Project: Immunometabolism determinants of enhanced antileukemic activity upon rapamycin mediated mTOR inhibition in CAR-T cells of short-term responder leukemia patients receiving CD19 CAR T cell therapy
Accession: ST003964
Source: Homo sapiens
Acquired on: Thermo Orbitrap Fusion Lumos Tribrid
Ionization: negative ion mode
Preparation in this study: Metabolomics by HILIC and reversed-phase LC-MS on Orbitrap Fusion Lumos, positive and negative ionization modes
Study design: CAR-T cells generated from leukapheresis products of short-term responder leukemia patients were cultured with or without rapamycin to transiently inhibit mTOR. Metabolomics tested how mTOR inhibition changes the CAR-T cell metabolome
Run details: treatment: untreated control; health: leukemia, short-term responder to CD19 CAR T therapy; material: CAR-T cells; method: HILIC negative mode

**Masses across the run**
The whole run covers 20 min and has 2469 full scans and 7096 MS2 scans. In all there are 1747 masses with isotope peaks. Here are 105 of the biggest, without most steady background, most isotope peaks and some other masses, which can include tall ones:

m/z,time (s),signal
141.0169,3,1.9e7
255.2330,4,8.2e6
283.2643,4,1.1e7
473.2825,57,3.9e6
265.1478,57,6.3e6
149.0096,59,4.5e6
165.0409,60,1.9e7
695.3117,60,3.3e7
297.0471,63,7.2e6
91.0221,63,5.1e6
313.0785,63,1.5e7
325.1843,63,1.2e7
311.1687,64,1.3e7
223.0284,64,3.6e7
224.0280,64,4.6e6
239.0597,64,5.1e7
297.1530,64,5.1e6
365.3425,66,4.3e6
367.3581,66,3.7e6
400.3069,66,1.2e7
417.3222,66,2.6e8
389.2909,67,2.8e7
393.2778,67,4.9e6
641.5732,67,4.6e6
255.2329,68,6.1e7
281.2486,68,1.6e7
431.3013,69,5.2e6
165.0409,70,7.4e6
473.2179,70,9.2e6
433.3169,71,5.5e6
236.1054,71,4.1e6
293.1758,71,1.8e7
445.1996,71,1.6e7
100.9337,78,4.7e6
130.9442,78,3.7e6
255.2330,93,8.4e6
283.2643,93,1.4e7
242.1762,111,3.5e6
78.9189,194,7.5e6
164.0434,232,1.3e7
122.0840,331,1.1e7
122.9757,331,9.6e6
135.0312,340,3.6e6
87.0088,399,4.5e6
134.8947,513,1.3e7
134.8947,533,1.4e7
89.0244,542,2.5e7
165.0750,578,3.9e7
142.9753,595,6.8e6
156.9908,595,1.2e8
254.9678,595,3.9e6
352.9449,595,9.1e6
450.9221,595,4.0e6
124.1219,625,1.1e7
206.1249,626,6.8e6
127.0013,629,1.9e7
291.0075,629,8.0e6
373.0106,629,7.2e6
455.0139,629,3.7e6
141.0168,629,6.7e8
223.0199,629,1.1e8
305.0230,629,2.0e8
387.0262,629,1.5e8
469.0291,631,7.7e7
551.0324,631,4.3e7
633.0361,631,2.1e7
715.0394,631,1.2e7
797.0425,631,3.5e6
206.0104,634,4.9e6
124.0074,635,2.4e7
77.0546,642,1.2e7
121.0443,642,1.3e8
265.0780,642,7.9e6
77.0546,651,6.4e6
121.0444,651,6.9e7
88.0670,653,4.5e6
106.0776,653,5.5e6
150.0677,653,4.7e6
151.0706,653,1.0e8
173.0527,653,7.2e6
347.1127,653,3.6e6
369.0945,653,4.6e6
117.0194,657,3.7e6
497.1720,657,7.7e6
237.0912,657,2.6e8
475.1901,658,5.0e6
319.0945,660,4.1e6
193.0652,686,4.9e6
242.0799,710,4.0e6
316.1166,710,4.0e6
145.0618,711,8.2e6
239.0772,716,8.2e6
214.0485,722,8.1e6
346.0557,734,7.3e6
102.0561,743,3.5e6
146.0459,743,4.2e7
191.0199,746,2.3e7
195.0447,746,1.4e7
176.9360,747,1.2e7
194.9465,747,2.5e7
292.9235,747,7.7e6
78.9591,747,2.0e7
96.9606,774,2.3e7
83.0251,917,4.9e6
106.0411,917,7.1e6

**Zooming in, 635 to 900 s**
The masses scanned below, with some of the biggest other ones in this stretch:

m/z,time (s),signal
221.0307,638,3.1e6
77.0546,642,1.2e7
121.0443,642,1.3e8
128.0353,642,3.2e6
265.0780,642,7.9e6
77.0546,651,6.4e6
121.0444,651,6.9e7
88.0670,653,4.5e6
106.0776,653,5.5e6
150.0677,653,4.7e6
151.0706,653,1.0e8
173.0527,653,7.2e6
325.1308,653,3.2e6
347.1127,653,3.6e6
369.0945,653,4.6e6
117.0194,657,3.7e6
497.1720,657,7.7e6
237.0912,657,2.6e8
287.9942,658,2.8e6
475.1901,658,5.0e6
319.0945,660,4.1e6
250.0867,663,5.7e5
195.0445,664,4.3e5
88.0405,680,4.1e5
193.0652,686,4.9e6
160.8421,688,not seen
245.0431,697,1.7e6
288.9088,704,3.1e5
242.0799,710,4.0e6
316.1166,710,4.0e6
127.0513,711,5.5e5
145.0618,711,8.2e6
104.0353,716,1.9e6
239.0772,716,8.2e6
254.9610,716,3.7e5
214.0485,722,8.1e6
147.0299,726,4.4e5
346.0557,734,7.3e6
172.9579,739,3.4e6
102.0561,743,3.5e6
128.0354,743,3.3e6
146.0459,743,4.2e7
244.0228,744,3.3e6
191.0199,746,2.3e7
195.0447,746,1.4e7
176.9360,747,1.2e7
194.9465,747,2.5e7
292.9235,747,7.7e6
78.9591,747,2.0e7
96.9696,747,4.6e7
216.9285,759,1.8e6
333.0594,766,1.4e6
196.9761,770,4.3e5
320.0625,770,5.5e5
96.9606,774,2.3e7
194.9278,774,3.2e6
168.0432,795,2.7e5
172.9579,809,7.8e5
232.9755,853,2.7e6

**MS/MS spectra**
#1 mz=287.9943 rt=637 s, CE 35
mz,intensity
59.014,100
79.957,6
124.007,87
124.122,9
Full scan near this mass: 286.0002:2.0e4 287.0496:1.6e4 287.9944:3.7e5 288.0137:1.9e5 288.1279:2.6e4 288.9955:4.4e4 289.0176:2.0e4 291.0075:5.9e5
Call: Ranked ion formulas (unconfirmed): C8H8N3O5P2- 0.55. The first would be C8H9N3O5P2 as [M-H]-. Fragments with one fitting formula: 59.014 C2H3O2-.

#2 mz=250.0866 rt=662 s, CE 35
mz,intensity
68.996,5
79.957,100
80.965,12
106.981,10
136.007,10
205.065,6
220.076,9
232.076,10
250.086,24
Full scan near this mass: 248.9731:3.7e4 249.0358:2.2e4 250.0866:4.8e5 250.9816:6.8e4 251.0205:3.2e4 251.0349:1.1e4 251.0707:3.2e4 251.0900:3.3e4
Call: Ion C8H16N3O4S-, likely [M-H]- of C8H17N3O4S; structure open.
Candidates for C8H17N3O4S [M-H]-, with the chance of each: NC(=O)CN1CCN(CCS(=O)(=O)O)CC1 (in silico): 0.14 | CN1C=CN(CCCC(NO)S(=O)(=O)O)C1: 0.03 | none of these: 0.83
Assigned peaks: 80.965: HO3S- | 106.981: C2H3O3S- | 136.007: C3H6NO3S- | 205.065: C7H13N2O3S- (CH3NO lost) | 220.076: C7H14N3O3S- (CH2O lost) | 232.076: C8H14N3O3S- (H2O lost) | 250.086: C8H16N3O4S- (precursor)

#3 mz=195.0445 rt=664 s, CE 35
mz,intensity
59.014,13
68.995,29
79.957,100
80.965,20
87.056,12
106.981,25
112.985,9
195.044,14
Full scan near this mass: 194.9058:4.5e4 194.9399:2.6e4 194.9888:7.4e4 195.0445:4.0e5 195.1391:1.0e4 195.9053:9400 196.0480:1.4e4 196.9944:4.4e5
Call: Ion C5H11N2O4S-, likely [M-H]- of C5H12N2O4S; structure open.
Candidates for C5H12N2O4S [M-H]-, with the chance of each: 2-(2-aminopropanoylamino)ethanesulfonic acid, CC(N)C(=O)NCCS(=O)(=O)O: 0.30 | CCCN(CCS(=O)(=O)O)N=O (in silico): 0.04 | none of these: 0.66
Assigned peaks: 59.014: C2H3O2- | 80.965: HO3S- | 87.056: C3H7N2O- | 106.981: C2H3O3S- (C3H8N2O lost) | 195.044: C5H11N2O4S- (precursor)

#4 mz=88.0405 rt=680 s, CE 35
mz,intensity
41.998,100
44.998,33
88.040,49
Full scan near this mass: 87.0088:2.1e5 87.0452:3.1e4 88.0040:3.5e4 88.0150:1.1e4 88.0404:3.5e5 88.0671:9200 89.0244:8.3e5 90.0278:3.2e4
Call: Composition C3H6NO2-; not identified further.
Assigned peaks: 41.998: CNO- (C2H6O lost) | 44.998: CHO2- (C2H5N lost) | 88.040: C3H6NO2- (precursor)

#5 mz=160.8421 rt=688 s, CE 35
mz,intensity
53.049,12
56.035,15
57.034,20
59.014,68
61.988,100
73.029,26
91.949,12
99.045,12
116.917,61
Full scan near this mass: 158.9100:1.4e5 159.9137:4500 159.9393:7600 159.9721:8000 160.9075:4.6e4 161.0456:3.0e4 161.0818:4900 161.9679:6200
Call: No annotation.

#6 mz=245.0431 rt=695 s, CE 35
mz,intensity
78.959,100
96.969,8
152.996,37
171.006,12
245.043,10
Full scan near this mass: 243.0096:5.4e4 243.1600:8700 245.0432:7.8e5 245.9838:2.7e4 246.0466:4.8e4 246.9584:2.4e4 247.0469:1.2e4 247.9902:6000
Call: Composition C6H14O8P-; not identified further.
Assigned peaks: 78.959: O3P- | 96.969: H2O4P- | 152.996: C3H6O5P- (C3H8O3 lost) | 171.006: C3H8O6P- (C3H6O2 lost) | 245.043: C6H14O8P- (precursor)

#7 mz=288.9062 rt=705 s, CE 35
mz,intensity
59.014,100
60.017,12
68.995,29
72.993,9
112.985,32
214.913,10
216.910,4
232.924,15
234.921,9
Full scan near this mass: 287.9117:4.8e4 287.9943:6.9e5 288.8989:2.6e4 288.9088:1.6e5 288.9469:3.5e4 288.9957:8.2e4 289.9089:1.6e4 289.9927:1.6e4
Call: Fragments with one fitting formula: 72.993 C2HO3-, 59.014 C2H3O2-. The spectrum may be mixed.

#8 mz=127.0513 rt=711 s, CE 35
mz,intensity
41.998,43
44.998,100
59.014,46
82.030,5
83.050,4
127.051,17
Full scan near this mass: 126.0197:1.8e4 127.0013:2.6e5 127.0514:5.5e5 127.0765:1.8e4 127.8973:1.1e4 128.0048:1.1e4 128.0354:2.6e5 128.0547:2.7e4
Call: Composition C5H7N2O2-; not identified further.
Assigned peaks: 41.998: CNO- (C4H7NO lost) | 44.998: CHO2- (C4H6N2 lost) | 59.014: C2H3O2- (C3H4N2 lost) | 82.030: C4H4NO- (CH3NO lost) | 127.051: C5H7N2O2- (precursor)

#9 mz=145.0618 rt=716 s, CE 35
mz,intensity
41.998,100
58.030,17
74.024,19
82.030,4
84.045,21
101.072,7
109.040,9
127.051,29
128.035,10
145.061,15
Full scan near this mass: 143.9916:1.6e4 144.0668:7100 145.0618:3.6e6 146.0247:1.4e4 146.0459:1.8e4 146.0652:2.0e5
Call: Neutral formula C5H10N2O3 ([M-H]-); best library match Glutamine, SMILES C(CC(=N)O)C(N)C(=O)O. No standard was run, so an isomer is possible.
Assigned peaks: 41.998: CNO- | 58.030: C2H4NO- (C3H5NO2 lost) | 74.024: C2H4NO2- glycinate | 82.030: C4H4NO- (CH5NO2 lost) | 84.045: C4H6NO- (CH3NO2 lost) | 101.072: C4H9N2O- (CO2 lost) | 109.040: C5H5N2O- (2 H2O lost) | 127.051: C5H7N2O2- (H2O lost) | 128.035: C5H6NO3- (NH3 lost) | 145.061: C5H9N2O3- (precursor)

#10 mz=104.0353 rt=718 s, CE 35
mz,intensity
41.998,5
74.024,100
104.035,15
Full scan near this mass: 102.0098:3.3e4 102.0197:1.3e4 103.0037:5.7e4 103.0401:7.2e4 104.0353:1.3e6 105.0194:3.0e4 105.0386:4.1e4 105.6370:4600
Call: Composition C3H6NO3-; not identified further. Class: Carboxylic acids and derivatives.
Assigned peaks: 41.998: CNO- (C2H6O2 lost) | 74.024: C2H4NO2- (CH2O lost) | 104.035: C3H6NO3- (precursor)

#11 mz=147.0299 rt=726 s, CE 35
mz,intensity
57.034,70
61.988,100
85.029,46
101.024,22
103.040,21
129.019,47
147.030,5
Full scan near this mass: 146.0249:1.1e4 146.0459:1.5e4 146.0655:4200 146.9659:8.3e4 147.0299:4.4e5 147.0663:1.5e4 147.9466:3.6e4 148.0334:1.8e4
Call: Level 2: 2-Hydroxyglutaric acid | C5H8O5 | [M-H]- | O=C(O)CCC(O)C(=O)O Stereochemistry is not determined.
Assigned peaks: 57.034: C3H5O- (C2H2O4 lost) | 85.029: C4H5O2- (CH2O3 lost) | 101.024: C4H5O3- (CH2O2 lost) | 103.040: C4H7O3- (CO2 lost) | 129.019: C5H5O4- (H2O lost) | 147.030: C5H7O5- (precursor)

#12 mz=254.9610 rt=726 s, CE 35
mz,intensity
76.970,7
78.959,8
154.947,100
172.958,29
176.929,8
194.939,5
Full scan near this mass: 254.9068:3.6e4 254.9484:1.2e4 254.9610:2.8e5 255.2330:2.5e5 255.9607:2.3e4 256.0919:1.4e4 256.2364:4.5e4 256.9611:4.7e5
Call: Likely inorganic or metal-containing ion. The spectrum may be mixed.

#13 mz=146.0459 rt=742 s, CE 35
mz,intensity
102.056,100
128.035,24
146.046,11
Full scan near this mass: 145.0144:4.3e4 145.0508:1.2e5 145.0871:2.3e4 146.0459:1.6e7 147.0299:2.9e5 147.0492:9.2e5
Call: Composition C5H8NO4-; not identified further. Class: Carboxylic acids and derivatives.
Assigned peaks: 102.056: C4H8NO2- (CO2 lost) | 128.035: C5H6NO3- (H2O lost) | 146.046: C5H8NO4- (precursor)

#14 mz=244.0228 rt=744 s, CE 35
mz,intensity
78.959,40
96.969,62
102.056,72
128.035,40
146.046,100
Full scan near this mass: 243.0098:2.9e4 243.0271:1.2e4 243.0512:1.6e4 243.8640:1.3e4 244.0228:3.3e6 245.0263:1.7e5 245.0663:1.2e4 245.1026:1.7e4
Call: Best ion formula, uncertain: C5H11NO8P-.
Assigned peaks: 78.959: O3P- | 96.969: H2O4P- | 102.056: C4H8NO2- | 128.035: C5H6NO3- | 146.046: C5H8NO4- (H3PO4 lost)

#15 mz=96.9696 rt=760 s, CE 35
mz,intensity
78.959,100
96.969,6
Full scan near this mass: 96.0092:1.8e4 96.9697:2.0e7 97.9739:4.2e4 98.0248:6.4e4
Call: Composition H2O4P-; not identified further. May be an in-source fragment.
Assigned peaks: 78.959: O3P- (H2O lost) | 96.969: H2O4P- (precursor)

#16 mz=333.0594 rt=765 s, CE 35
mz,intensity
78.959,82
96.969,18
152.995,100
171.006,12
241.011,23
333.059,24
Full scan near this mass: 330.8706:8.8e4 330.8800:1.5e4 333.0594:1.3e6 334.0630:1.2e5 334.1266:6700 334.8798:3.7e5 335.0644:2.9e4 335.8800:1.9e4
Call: Ion C9H18O11P-, likely [M-H]- of C9H19O11P; structure open.
Candidates for C9H19O11P [M-H]-, with the chance of each: Glycerylphosphoinositol, O=P(O)(OCC(O)CO)OC1C(O)C(O)C(O)C(O)C1O: 0.38 | O=P(O)(OCC(O)CO)OC1OC(CO)C(O)C(O)C1O: 0.05 | O=P(O)(OC(CO)CO)OC1C(O)C(O)C(O)C(O)C1O (in silico): 0.03 | none of these: 0.54
Assigned peaks: 78.959: O3P- | 96.969: H2O4P- | 152.995: C3H6O5P- | 171.006: C3H8O6P- | 241.011: C6H10O8P- (C3H8O3 lost) | 333.059: C9H18O11P- (precursor)

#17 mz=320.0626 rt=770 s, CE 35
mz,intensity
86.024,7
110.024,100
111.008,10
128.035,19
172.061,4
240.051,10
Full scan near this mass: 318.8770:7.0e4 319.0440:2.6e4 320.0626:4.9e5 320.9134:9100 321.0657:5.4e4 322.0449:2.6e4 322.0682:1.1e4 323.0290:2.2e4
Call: Ion C11H14NO10-, likely [M-H]- of C11H15NO10; structure open. Class: Carboxylic acids and derivatives.
Candidates for C11H15NO10 [M-H]-, with the chance of each: O=C(O)CCC(NC(=O)CC(O)(CC(=O)O)C(=O)O)C(=O)O: 0.47 | O=C(O)CCC(NC(=O)C(O)(CC(=O)O)CC(=O)O)C(=O)O: 0.30 | none of these: 0.23
Assigned peaks: 86.024: C3H4NO2- | 110.024: C5H4NO2- | 111.008: C5H3O3- | 128.035: C5H6NO3- | 172.061: C7H10NO4- | 240.051: C10H10NO6- (CH4O4 lost)

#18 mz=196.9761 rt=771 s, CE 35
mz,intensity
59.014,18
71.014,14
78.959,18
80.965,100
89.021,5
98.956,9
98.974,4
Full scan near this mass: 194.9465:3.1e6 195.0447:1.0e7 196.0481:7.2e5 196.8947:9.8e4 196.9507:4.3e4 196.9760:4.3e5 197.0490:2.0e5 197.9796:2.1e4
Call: Ion C4H5O7S-, likely [M-H]- of C4H6O7S; structure open.
Candidates for C4H6O7S [M-H]-, with the chance of each: Sulfosuccinic acid, O=C(O)CC(C(=O)O)S(=O)(=O)O: 0.20 | none of these: 0.80
Assigned peaks: 59.014: C2H3O2- | 71.014: C3H3O2- | 80.965: HO3S-

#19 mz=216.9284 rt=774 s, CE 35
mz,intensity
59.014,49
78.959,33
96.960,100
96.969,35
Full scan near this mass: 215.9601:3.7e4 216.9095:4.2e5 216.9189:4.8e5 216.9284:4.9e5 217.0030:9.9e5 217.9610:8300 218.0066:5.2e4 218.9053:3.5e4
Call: Likely inorganic or metal-containing ion. The spectrum may be mixed.

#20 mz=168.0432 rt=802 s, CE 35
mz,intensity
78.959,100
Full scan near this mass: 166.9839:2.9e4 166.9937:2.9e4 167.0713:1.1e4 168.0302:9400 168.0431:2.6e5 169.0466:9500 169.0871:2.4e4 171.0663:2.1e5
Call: Ion C4H11NO4P-, likely [M-H]- of C4H12NO4P; structure open. Class: Organic phosphoric acids and derivatives.
Candidates for C4H12NO4P [M-H]-, with the chance of each: Demanyl phosphate, CN(C)CCOP(=O)(O)O: 0.37 | (2-amino-2-methylpropyl) dihydrogen phosphate, CC(C)(N)COP(=O)(O)O: 0.04 | 2-aminoethyl ethyl hydrogen phosphate, CCOP(=O)(O)OCCN (in silico): 0.03 | none of these: 0.56
Assigned peaks: 78.959: O3P- (C4H11NO lost)

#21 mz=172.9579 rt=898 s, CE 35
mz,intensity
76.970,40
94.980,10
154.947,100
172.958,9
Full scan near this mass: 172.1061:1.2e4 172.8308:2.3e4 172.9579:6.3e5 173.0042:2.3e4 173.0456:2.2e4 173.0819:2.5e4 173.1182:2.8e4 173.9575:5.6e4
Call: Likely inorganic or metal-containing ion.

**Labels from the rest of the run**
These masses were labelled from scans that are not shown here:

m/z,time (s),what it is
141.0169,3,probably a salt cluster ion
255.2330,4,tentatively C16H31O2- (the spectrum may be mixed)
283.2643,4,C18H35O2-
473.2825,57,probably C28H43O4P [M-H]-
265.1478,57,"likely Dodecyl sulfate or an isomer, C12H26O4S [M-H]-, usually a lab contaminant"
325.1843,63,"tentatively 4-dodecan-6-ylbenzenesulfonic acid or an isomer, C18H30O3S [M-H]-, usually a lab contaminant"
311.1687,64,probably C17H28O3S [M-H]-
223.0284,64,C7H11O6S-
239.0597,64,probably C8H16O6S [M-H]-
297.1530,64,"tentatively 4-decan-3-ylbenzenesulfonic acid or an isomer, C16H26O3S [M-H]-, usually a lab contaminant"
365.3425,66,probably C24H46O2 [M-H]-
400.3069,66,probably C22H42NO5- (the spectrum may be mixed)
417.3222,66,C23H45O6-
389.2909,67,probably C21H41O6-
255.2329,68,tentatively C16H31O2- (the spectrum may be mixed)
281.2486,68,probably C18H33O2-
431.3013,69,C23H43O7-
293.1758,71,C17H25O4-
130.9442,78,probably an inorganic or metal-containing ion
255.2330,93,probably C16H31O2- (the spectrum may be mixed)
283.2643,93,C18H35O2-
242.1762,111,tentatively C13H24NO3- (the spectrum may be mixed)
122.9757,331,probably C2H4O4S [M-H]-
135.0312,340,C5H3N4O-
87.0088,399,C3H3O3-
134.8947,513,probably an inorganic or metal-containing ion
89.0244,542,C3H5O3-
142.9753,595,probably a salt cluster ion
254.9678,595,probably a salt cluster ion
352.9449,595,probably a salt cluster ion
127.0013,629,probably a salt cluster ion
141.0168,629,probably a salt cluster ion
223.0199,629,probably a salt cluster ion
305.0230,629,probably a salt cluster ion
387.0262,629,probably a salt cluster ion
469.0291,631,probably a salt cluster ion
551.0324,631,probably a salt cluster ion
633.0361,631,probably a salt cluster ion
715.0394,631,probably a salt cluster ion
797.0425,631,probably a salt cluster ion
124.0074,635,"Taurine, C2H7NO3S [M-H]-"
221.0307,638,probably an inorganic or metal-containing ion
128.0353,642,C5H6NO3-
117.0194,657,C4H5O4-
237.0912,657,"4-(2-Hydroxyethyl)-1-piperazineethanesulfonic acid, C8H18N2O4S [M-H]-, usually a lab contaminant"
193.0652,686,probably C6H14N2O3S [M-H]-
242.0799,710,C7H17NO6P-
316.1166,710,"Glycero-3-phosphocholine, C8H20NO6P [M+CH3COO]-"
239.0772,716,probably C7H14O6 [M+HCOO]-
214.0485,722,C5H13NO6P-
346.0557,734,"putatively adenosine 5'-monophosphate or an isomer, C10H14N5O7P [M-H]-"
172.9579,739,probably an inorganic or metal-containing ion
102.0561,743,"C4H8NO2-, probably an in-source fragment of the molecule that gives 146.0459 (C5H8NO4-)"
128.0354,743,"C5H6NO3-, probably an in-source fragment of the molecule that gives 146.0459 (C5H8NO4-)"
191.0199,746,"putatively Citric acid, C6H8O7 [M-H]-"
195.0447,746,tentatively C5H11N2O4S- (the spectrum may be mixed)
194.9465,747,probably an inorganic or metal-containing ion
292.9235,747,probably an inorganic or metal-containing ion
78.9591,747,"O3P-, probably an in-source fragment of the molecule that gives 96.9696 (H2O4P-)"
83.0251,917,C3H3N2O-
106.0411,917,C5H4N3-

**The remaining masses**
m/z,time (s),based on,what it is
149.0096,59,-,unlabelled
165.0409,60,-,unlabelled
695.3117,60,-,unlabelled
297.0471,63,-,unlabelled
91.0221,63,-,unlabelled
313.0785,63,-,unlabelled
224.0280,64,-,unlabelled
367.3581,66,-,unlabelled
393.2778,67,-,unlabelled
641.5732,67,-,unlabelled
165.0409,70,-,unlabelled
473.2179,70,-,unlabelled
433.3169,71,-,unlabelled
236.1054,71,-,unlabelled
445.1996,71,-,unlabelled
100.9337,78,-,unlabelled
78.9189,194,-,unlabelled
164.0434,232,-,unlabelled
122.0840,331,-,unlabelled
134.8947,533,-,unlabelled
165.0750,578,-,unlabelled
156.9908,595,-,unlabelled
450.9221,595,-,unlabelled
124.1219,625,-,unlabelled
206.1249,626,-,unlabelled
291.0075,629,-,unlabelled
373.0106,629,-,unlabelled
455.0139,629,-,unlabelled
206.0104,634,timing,probably [M-H+CH3COONa]- of the molecule that gives 124.0074 (Taurine)
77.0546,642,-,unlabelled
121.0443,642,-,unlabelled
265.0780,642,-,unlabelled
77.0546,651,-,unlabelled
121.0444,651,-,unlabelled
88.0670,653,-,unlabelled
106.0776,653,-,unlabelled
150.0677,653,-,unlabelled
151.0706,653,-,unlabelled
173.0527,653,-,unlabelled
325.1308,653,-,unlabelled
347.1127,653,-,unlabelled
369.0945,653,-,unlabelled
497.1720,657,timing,"probably [2M+Na-2H]- of the molecule that gives 237.0912 (C8H18N2O4S), usually a lab contaminant"
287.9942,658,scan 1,unlabelled
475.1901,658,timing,"probably [2M-H]- of the molecule that gives 237.0912 (C8H18N2O4S), usually a lab contaminant"
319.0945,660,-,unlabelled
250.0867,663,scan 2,probably C8H17N3O4S [M-H]-
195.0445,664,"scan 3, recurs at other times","probably C5H12N2O4S [M-H]- (perhaps background, or a peak's tail)"
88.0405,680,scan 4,C3H6NO2-
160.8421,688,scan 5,unlabelled
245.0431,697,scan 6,C6H14O8P-
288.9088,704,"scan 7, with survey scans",probably an isotope peak of 286.9120
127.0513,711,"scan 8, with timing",probably [M-H-H2O]- of the molecule that gives 145.0618 (putatively Glutamine)
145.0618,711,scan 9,"putatively Glutamine, C5H10N2O3 [M-H]-"
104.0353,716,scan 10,C3H6NO3-
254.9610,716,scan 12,probably an inorganic or metal-containing ion
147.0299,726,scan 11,"putatively 2-Hydroxyglutaric acid, C5H8O5 [M-H]-"
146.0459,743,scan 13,C5H8NO4-
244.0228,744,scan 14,tentatively C5H11NO8P-
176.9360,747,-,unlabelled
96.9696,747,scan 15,probably H2O4P-
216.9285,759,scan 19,probably an inorganic or metal-containing ion
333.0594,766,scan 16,probably C9H19O11P [M-H]-
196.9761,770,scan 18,probably C4H6O7S [M-H]-
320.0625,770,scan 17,probably C11H15NO10 [M-H]-
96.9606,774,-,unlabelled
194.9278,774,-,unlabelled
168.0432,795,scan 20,probably C4H12NO4P [M-H]-
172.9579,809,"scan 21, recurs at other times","probably an inorganic or metal-containing ion (perhaps background, or a peak's tail)"
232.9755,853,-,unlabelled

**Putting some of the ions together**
- At 635 s, 2 masses probably come from one molecule, Taurine (C2H7NO3S): 124.0074 [M-H]- and 206.0104 [M-H+CH3COONa]-.
- At 657 s, 3 masses probably come from one molecule, 4-(2-Hydroxyethyl)-1-piperazineethanesulfonic acid (C8H18N2O4S), usually a lab contaminant: 237.0912 [M-H]-, 475.1901 [2M-H]- and 497.1720 [2M+Na-2H]-.
- At 711 s, 2 masses probably come from one molecule, putatively Glutamine (C5H10N2O3): 145.0618 [M-H]- and 127.0513 [M-H-H2O]-.